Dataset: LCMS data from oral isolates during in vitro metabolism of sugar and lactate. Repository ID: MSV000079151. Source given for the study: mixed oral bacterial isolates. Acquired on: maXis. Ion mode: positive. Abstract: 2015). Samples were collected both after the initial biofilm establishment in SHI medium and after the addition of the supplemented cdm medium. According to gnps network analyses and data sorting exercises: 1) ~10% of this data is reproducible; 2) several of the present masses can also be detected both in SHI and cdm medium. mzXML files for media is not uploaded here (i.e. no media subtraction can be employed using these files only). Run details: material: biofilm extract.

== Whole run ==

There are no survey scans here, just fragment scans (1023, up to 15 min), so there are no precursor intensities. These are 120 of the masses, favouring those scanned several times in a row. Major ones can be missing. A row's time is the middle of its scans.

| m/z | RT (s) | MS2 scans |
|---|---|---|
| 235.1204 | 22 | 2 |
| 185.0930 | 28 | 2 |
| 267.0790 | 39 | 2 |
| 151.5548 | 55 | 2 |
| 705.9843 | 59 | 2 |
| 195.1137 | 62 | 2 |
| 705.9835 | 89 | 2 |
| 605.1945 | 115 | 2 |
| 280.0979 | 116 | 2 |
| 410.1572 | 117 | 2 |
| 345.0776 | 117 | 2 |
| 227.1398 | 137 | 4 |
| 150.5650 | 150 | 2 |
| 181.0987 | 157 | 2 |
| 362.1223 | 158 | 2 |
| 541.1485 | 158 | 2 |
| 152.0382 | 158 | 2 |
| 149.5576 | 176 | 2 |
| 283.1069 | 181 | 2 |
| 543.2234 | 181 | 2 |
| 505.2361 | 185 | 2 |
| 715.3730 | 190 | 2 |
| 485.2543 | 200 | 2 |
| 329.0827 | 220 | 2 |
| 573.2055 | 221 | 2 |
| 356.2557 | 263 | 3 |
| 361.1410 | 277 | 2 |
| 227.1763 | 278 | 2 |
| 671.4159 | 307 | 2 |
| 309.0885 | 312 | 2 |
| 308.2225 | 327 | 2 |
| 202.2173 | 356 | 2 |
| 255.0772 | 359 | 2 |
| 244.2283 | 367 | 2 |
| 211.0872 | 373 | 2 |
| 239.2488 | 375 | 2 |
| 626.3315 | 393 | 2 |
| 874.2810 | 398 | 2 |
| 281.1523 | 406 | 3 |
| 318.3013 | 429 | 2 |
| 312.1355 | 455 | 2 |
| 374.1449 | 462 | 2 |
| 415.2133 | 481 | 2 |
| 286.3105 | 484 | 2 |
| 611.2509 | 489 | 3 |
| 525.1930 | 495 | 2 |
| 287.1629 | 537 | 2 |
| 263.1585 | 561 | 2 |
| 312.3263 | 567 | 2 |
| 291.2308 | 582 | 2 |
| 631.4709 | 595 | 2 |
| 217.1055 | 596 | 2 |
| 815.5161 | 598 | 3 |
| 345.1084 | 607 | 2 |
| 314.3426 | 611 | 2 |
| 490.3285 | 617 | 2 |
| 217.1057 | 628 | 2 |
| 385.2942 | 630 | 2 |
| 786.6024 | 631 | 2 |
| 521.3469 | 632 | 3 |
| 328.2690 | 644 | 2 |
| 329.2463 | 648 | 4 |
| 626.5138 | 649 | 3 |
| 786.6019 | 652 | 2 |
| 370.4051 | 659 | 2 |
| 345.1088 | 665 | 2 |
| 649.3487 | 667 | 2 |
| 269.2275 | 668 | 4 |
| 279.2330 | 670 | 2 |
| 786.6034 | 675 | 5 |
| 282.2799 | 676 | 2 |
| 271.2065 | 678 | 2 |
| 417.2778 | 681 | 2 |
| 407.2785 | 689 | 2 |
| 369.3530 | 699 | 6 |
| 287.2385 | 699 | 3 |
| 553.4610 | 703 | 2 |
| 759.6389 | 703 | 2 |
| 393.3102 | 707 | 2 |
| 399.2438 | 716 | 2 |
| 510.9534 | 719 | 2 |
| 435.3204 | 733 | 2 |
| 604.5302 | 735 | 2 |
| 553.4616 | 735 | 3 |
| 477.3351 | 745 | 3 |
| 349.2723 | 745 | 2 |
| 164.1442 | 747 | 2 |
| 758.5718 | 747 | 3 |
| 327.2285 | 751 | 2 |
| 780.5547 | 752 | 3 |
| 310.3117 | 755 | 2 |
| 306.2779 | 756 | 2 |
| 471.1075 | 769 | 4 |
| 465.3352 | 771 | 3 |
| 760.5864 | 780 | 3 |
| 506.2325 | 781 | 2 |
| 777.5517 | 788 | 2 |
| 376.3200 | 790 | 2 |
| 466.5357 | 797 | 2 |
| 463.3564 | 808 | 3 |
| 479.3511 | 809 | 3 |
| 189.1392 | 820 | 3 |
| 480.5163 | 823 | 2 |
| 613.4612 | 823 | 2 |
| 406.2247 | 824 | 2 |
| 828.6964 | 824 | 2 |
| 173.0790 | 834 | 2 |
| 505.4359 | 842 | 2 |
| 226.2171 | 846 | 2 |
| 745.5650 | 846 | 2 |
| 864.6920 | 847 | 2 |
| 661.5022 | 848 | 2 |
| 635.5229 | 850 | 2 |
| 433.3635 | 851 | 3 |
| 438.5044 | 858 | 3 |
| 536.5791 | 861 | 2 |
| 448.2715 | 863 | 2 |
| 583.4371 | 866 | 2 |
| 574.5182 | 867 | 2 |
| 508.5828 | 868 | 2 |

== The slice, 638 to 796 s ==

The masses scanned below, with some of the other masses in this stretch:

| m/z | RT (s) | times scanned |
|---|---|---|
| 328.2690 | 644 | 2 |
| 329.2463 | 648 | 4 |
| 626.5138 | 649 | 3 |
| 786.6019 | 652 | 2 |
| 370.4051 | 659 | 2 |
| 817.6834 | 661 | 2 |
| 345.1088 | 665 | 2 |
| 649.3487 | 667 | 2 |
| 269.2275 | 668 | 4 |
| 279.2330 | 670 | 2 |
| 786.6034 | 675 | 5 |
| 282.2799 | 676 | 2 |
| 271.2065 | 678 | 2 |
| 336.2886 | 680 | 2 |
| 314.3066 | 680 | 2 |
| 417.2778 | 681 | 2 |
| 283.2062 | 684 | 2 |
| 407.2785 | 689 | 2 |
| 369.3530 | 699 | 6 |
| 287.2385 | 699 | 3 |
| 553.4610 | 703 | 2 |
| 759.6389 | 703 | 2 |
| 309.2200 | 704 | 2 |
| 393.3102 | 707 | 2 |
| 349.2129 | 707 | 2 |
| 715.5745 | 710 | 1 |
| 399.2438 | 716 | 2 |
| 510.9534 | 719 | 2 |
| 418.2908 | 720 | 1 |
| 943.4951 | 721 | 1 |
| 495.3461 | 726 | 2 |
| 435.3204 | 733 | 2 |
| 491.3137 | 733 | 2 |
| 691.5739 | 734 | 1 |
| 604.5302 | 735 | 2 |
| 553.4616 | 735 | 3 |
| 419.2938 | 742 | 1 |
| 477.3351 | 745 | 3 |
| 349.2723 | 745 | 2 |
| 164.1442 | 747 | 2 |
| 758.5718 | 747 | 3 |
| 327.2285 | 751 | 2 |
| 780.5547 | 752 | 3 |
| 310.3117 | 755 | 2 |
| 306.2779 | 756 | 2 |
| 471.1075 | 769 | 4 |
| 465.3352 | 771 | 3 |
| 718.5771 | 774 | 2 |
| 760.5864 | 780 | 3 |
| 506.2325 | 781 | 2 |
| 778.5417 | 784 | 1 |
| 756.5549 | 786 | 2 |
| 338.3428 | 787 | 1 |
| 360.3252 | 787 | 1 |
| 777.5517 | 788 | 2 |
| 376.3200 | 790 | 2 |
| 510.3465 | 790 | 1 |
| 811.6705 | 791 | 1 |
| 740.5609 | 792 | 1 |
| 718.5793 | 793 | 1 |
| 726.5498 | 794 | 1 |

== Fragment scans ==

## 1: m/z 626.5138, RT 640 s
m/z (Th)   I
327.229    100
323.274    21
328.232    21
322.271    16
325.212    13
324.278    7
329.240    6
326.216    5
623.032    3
Ion formula probably C40H68NO4+. This ion alone may not settle the call.
Peak formulas, by exact mass: 322.271: C20H36NO2+; 323.274: C24H35+; 325.212: C22H29O2+; 327.229: C22H31O2+

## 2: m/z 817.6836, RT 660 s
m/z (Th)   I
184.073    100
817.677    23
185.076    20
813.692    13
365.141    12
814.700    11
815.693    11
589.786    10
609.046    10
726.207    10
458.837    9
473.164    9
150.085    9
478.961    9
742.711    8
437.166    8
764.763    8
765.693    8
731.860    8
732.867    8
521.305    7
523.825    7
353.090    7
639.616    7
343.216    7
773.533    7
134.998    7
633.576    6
A weak lead: PC O-38:2, C46H90NO7P, [M+NH4]+.
Peak formulas, by exact mass: 184.073: C5H15NO4P+; 817.677: precursor

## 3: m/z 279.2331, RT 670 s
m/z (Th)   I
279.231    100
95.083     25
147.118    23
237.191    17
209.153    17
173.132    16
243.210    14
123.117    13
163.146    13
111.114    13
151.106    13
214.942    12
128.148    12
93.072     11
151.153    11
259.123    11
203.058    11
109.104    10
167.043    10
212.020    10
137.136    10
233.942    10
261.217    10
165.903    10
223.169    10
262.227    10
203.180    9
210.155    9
Ion formula probably C18H31O2+. Much of the strong signal is not assigned to this ion.

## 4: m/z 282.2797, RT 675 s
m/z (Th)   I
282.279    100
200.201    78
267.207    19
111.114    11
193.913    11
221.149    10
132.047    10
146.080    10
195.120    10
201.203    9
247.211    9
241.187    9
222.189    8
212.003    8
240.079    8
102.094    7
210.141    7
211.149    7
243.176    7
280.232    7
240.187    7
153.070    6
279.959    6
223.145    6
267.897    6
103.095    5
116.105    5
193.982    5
Ion C18H36NO+, likely [M+H]+ of C18H35NO; structure open.

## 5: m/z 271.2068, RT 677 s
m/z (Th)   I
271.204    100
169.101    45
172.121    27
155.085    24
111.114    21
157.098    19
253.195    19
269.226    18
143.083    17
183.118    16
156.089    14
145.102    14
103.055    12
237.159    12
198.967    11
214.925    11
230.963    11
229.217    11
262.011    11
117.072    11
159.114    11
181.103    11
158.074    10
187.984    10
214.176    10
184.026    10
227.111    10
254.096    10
Ion formula probably C19H27O+. Much of the strong signal is not assigned to this ion.

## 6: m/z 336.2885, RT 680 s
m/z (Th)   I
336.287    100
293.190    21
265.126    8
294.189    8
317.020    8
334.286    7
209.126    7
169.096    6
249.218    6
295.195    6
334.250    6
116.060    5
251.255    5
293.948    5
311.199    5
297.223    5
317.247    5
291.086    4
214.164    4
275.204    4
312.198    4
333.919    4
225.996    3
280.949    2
The ion is C19H39NNaO2+. This ion alone may not settle the call.

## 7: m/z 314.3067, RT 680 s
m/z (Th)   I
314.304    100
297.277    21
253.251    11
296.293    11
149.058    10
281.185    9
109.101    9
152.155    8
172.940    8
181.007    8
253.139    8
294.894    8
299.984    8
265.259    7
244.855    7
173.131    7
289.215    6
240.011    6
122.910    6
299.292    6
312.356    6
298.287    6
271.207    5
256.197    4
The ion is C19H40NO2+.

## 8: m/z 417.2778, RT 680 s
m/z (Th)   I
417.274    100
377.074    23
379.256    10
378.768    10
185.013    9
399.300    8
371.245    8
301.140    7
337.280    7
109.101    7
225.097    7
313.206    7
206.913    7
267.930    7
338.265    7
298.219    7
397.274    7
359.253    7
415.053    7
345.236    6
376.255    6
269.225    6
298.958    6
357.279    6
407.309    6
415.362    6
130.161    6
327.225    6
By mass alone: 130.161 C8H20N+. Formula: undetermined. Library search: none.

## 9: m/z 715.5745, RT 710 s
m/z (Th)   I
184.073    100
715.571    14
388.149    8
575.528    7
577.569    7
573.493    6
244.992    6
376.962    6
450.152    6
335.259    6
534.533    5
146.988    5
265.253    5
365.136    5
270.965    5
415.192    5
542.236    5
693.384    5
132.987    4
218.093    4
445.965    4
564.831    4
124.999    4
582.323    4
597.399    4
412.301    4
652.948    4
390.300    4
Level 3: SM 35:2;O2 | C40H79N2O6P | [M+H]+.
Peak formulas, by exact mass: 184.073: C5H15NO4P+; 265.253: C18H33O+; 390.300: C24H40NO3+; 577.569: C37H73N2O2+; 715.571: precursor

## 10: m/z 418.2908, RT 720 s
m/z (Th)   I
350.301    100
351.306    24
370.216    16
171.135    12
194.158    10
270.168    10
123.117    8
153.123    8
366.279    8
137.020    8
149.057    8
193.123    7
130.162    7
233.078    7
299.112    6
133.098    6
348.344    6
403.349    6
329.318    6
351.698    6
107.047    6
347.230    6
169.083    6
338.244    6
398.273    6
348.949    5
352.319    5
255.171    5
By mass alone: 123.117 C9H15+. Formula: undetermined. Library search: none.

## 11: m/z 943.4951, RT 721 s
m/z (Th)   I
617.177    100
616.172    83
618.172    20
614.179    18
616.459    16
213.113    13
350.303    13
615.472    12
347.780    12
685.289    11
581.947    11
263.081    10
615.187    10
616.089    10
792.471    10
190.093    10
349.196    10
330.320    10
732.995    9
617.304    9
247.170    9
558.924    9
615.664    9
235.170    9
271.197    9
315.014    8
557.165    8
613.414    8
Ion formula probably C47H75O19+.
Peak formulas, by exact mass: 213.113: C11H17O4+; 235.170: C15H23O2+; 247.170: C16H23O2+; 349.196: C27H25+; 557.165: C21H33O17+; 615.187: C27H35O16+; 615.472: C42H63O3+; 617.177: C26H33O17+; 617.304: C26H49O16+; 685.289: C29H49O18+

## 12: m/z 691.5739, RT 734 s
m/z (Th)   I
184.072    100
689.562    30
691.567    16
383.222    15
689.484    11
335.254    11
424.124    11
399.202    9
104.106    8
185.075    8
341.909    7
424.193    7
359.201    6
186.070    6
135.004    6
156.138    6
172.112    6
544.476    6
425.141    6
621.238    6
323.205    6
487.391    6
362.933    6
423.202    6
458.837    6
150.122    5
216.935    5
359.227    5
SM 33:0;O2, C38H79N2O6P, [M+H]+; sphingomyelin by its class-specific fragments. Only the total of carbons and double bonds is known.
Peak formulas, by exact mass: 104.106: C5H14NO+; 156.138: C9H18NO+; 172.112: C12H14N+; 184.072: C5H15NO4P+; 323.205: C14H32N2O4P+; 487.391: C28H56O4P+; 691.567: precursor

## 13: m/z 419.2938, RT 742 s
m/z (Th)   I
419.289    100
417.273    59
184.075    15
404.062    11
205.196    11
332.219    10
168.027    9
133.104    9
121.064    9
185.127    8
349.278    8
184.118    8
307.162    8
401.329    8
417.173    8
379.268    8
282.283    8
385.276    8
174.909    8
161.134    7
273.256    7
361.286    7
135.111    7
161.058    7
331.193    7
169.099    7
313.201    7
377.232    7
By mass alone: 135.111 C5H15N2O2+. Formula: undetermined. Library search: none.

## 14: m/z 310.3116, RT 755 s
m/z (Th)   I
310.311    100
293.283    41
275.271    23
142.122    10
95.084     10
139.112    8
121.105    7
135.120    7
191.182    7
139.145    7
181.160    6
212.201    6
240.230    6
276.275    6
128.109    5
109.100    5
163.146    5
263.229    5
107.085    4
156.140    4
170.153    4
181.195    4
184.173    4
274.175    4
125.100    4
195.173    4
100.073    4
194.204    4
Ion formula probably C20H40NO+.
Peak formulas, by exact mass: 95.084: C7H11+; 107.085: C8H11+; 109.100: C8H13+; 128.109: C7H14NO+; 139.112: C9H15O+; 142.122: C8H16NO+; 163.146: C12H19+; 170.153: C10H20NO+; 181.160: C12H21O+; 181.195: C13H25+; 195.173: C13H23O+; 212.201: C13H26NO+ loss of C7H14; 240.230: C15H30NO+ loss of C5H10; 275.271: C20H35+ loss of H2O + NH3; 293.283: C20H37O+ loss of NH3; 310.311: precursor

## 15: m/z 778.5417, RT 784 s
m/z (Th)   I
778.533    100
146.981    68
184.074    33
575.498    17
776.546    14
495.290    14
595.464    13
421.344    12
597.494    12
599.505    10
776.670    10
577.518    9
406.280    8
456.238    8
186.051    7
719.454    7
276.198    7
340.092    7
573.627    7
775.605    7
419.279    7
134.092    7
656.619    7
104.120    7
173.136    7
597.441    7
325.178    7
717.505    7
A weak lead: PC 34:3, C42H78NO8P, [M+Na]+. This ion alone may not settle the call.
Peak formulas, by exact mass: 134.092: C7H13NNa+; 146.981: C2H5NaO4P+; 719.454: C39H69NaO8P+ loss of C3H9N; 778.533: precursor

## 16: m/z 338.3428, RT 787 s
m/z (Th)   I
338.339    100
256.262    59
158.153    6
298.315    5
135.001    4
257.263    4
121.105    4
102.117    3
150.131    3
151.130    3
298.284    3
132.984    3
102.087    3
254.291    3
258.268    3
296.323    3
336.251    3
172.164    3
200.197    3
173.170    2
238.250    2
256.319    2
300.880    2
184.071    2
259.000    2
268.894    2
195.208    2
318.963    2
Ion formula probably C22H44NO+.
Peak formulas, by exact mass: 158.153: C9H20NO+; 238.250: C16H32N+; 256.262: C16H34NO+ loss of C6H10; 338.339: precursor

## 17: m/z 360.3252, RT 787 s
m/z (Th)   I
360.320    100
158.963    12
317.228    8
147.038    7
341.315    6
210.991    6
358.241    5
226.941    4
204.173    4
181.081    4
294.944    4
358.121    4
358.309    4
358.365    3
Ion formula probably C22H43NNaO+. This ion alone may not settle the call.

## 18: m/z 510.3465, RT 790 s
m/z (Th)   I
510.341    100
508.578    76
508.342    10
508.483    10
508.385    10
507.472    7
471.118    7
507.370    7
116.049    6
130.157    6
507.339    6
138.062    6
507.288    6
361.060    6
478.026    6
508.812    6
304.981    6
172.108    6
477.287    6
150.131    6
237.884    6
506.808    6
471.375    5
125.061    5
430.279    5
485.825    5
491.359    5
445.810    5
By mass alone: 130.157 C8H20N+, 125.061 C7H9O2+. Formula: undetermined. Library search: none.

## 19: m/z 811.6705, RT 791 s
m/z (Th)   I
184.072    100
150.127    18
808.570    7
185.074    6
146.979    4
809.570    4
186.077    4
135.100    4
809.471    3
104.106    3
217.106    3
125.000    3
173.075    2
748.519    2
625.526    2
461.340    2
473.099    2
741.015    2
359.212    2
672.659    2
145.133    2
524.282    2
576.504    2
Ion C47H92N2O6P+, likely [M+H]+ of C47H91N2O6P; structure open.
Peak formulas, by exact mass: 150.127: C10H16N+; 184.072: C5H15NO4P+

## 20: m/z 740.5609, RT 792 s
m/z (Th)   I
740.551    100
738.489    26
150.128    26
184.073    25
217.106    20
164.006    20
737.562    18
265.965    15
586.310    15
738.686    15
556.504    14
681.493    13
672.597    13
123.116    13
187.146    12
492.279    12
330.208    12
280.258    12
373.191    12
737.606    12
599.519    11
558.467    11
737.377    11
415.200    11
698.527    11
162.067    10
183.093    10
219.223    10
Ion formula probably C42H79NO7P+. This ion alone may not settle the call.

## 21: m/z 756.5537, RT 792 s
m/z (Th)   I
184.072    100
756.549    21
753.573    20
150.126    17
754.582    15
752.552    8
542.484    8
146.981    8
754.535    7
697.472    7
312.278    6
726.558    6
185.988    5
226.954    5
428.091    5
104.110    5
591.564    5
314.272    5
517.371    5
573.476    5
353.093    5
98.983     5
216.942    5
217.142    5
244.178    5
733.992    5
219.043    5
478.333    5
Elutes with scan 15, and together they fit one molecule, C42H78NO8P, as [M+Na]+ there and [M+H]+ here. Probably PC 34:3, C42H78NO8P, as [M+H]+.
Peak formulas, by exact mass: 98.983: H4O4P+; 150.126: C10H16N+; 184.072: C5H15NO4P+; 217.142: C11H21O4+; 697.472: C39H70O8P+ loss of C3H9N; 756.549: precursor

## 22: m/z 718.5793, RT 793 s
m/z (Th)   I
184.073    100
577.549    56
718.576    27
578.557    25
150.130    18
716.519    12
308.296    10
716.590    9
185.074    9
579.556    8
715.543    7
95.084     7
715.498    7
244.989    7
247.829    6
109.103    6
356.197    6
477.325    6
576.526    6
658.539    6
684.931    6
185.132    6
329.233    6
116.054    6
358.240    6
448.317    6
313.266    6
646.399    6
ether phosphatidylcholine; PC O-32:1; C40H80NO7P; [M+H]+. Sum composition; the individual chains are not resolved.
Peak formulas, by exact mass: 95.084: C7H11+; 184.073: C5H15NO4P+; 185.132: C14H17+; 308.296: C20H38NO+; 358.240: C22H32NO3+; 448.317: C23H47NO5P+; 718.576: precursor

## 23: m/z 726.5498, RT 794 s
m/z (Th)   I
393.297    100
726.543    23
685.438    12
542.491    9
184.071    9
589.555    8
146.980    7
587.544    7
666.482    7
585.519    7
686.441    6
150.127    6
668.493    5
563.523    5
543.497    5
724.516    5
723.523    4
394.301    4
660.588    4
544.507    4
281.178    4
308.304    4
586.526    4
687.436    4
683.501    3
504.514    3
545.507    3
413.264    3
A weak lead: PE O-34:1, C39H78NO7P, [M+Na]+. This ion alone may not settle the call.
Peak formulas, by exact mass: 146.980: C2H5NaO4P+; 585.519: C37H70NaO3+; 589.555: C37H74NaO3+; 666.482: C36H70NNaO6P+ loss of C3H8O; 726.543: precursor

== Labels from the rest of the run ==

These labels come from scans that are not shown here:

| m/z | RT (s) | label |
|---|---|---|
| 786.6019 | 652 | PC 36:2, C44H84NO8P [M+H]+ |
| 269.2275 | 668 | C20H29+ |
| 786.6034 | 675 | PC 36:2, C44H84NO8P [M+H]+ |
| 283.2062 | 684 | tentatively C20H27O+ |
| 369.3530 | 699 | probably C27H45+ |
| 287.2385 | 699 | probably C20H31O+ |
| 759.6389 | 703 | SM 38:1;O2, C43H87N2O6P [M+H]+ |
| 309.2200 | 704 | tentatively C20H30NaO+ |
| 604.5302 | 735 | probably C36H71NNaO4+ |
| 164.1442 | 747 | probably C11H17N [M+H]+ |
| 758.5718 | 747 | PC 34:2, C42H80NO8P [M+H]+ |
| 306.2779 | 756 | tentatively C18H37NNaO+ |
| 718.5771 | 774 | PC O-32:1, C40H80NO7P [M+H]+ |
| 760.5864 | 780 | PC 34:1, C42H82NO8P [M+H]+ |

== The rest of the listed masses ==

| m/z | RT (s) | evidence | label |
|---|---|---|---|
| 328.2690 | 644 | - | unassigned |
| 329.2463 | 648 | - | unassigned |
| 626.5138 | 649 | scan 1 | tentatively C40H68NO4+ |
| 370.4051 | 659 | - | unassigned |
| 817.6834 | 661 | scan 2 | tentatively PC O-38:2, C46H90NO7P [M+NH4]+ |
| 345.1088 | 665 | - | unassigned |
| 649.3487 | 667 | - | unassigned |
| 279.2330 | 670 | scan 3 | tentatively C18H31O2+ (the spectrum may be mixed) |
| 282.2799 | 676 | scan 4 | probably C18H35NO [M+H]+ |
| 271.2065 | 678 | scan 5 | tentatively C19H27O+ (the spectrum may be mixed) |
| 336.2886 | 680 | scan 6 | probably C19H39NNaO2+ |
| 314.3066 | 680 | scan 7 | probably C19H40NO2+ |
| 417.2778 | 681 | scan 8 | unassigned |
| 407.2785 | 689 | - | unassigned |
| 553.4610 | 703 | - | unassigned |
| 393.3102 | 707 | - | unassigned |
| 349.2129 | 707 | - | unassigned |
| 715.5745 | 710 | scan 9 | SM 35:2;O2, C40H79N2O6P [M+H]+ |
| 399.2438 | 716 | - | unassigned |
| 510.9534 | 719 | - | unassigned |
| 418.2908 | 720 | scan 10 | unassigned |
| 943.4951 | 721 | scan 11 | tentatively C47H75O19+ |
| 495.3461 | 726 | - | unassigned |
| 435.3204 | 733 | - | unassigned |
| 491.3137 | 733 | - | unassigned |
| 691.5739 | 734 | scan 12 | SM 33:0;O2, C38H79N2O6P [M+H]+ |
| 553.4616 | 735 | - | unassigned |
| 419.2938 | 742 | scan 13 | unassigned |
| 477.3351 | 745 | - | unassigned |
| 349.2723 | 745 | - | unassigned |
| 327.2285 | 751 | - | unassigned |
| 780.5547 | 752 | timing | probably [M+Na]+ of the molecule that gives 758.5718 (PC 34:2) |
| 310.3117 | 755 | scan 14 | tentatively C20H40NO+ |
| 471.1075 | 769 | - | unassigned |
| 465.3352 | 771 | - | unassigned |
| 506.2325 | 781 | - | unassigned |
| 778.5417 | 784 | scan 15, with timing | probably [M+Na]+ of the molecule that gives 756.5549 (likely PC 34:3) |
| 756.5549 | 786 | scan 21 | likely PC 34:3, C42H78NO8P [M+H]+ |
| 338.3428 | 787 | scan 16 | tentatively C22H44NO+ |
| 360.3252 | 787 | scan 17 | tentatively C22H43NNaO+ |
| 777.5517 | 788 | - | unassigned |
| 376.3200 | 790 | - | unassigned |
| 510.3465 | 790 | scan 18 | unassigned |
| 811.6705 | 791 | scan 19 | probably C47H91N2O6P [M+H]+ |
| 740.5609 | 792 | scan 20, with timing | tentatively C42H79NO7P+, though it may just be [M+Na]+ of the molecule that gives 718.5793 (PC O-32:1) |
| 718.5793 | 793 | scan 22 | PC O-32:1, C40H80NO7P [M+H]+ |
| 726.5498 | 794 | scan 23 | tentatively PE O-34:1, C39H78NO7P [M+Na]+ |

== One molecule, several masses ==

- At 747 s, 2 masses probably come from one molecule, PC 34:2 (C42H80NO8P): 758.5718 [M+H]+ and 780.5547 [M+Na]+.
- At 786 s, 2 masses probably come from one molecule, likely PC 34:3 (C42H78NO8P): 756.5549 [M+H]+ and 778.5417 [M+Na]+.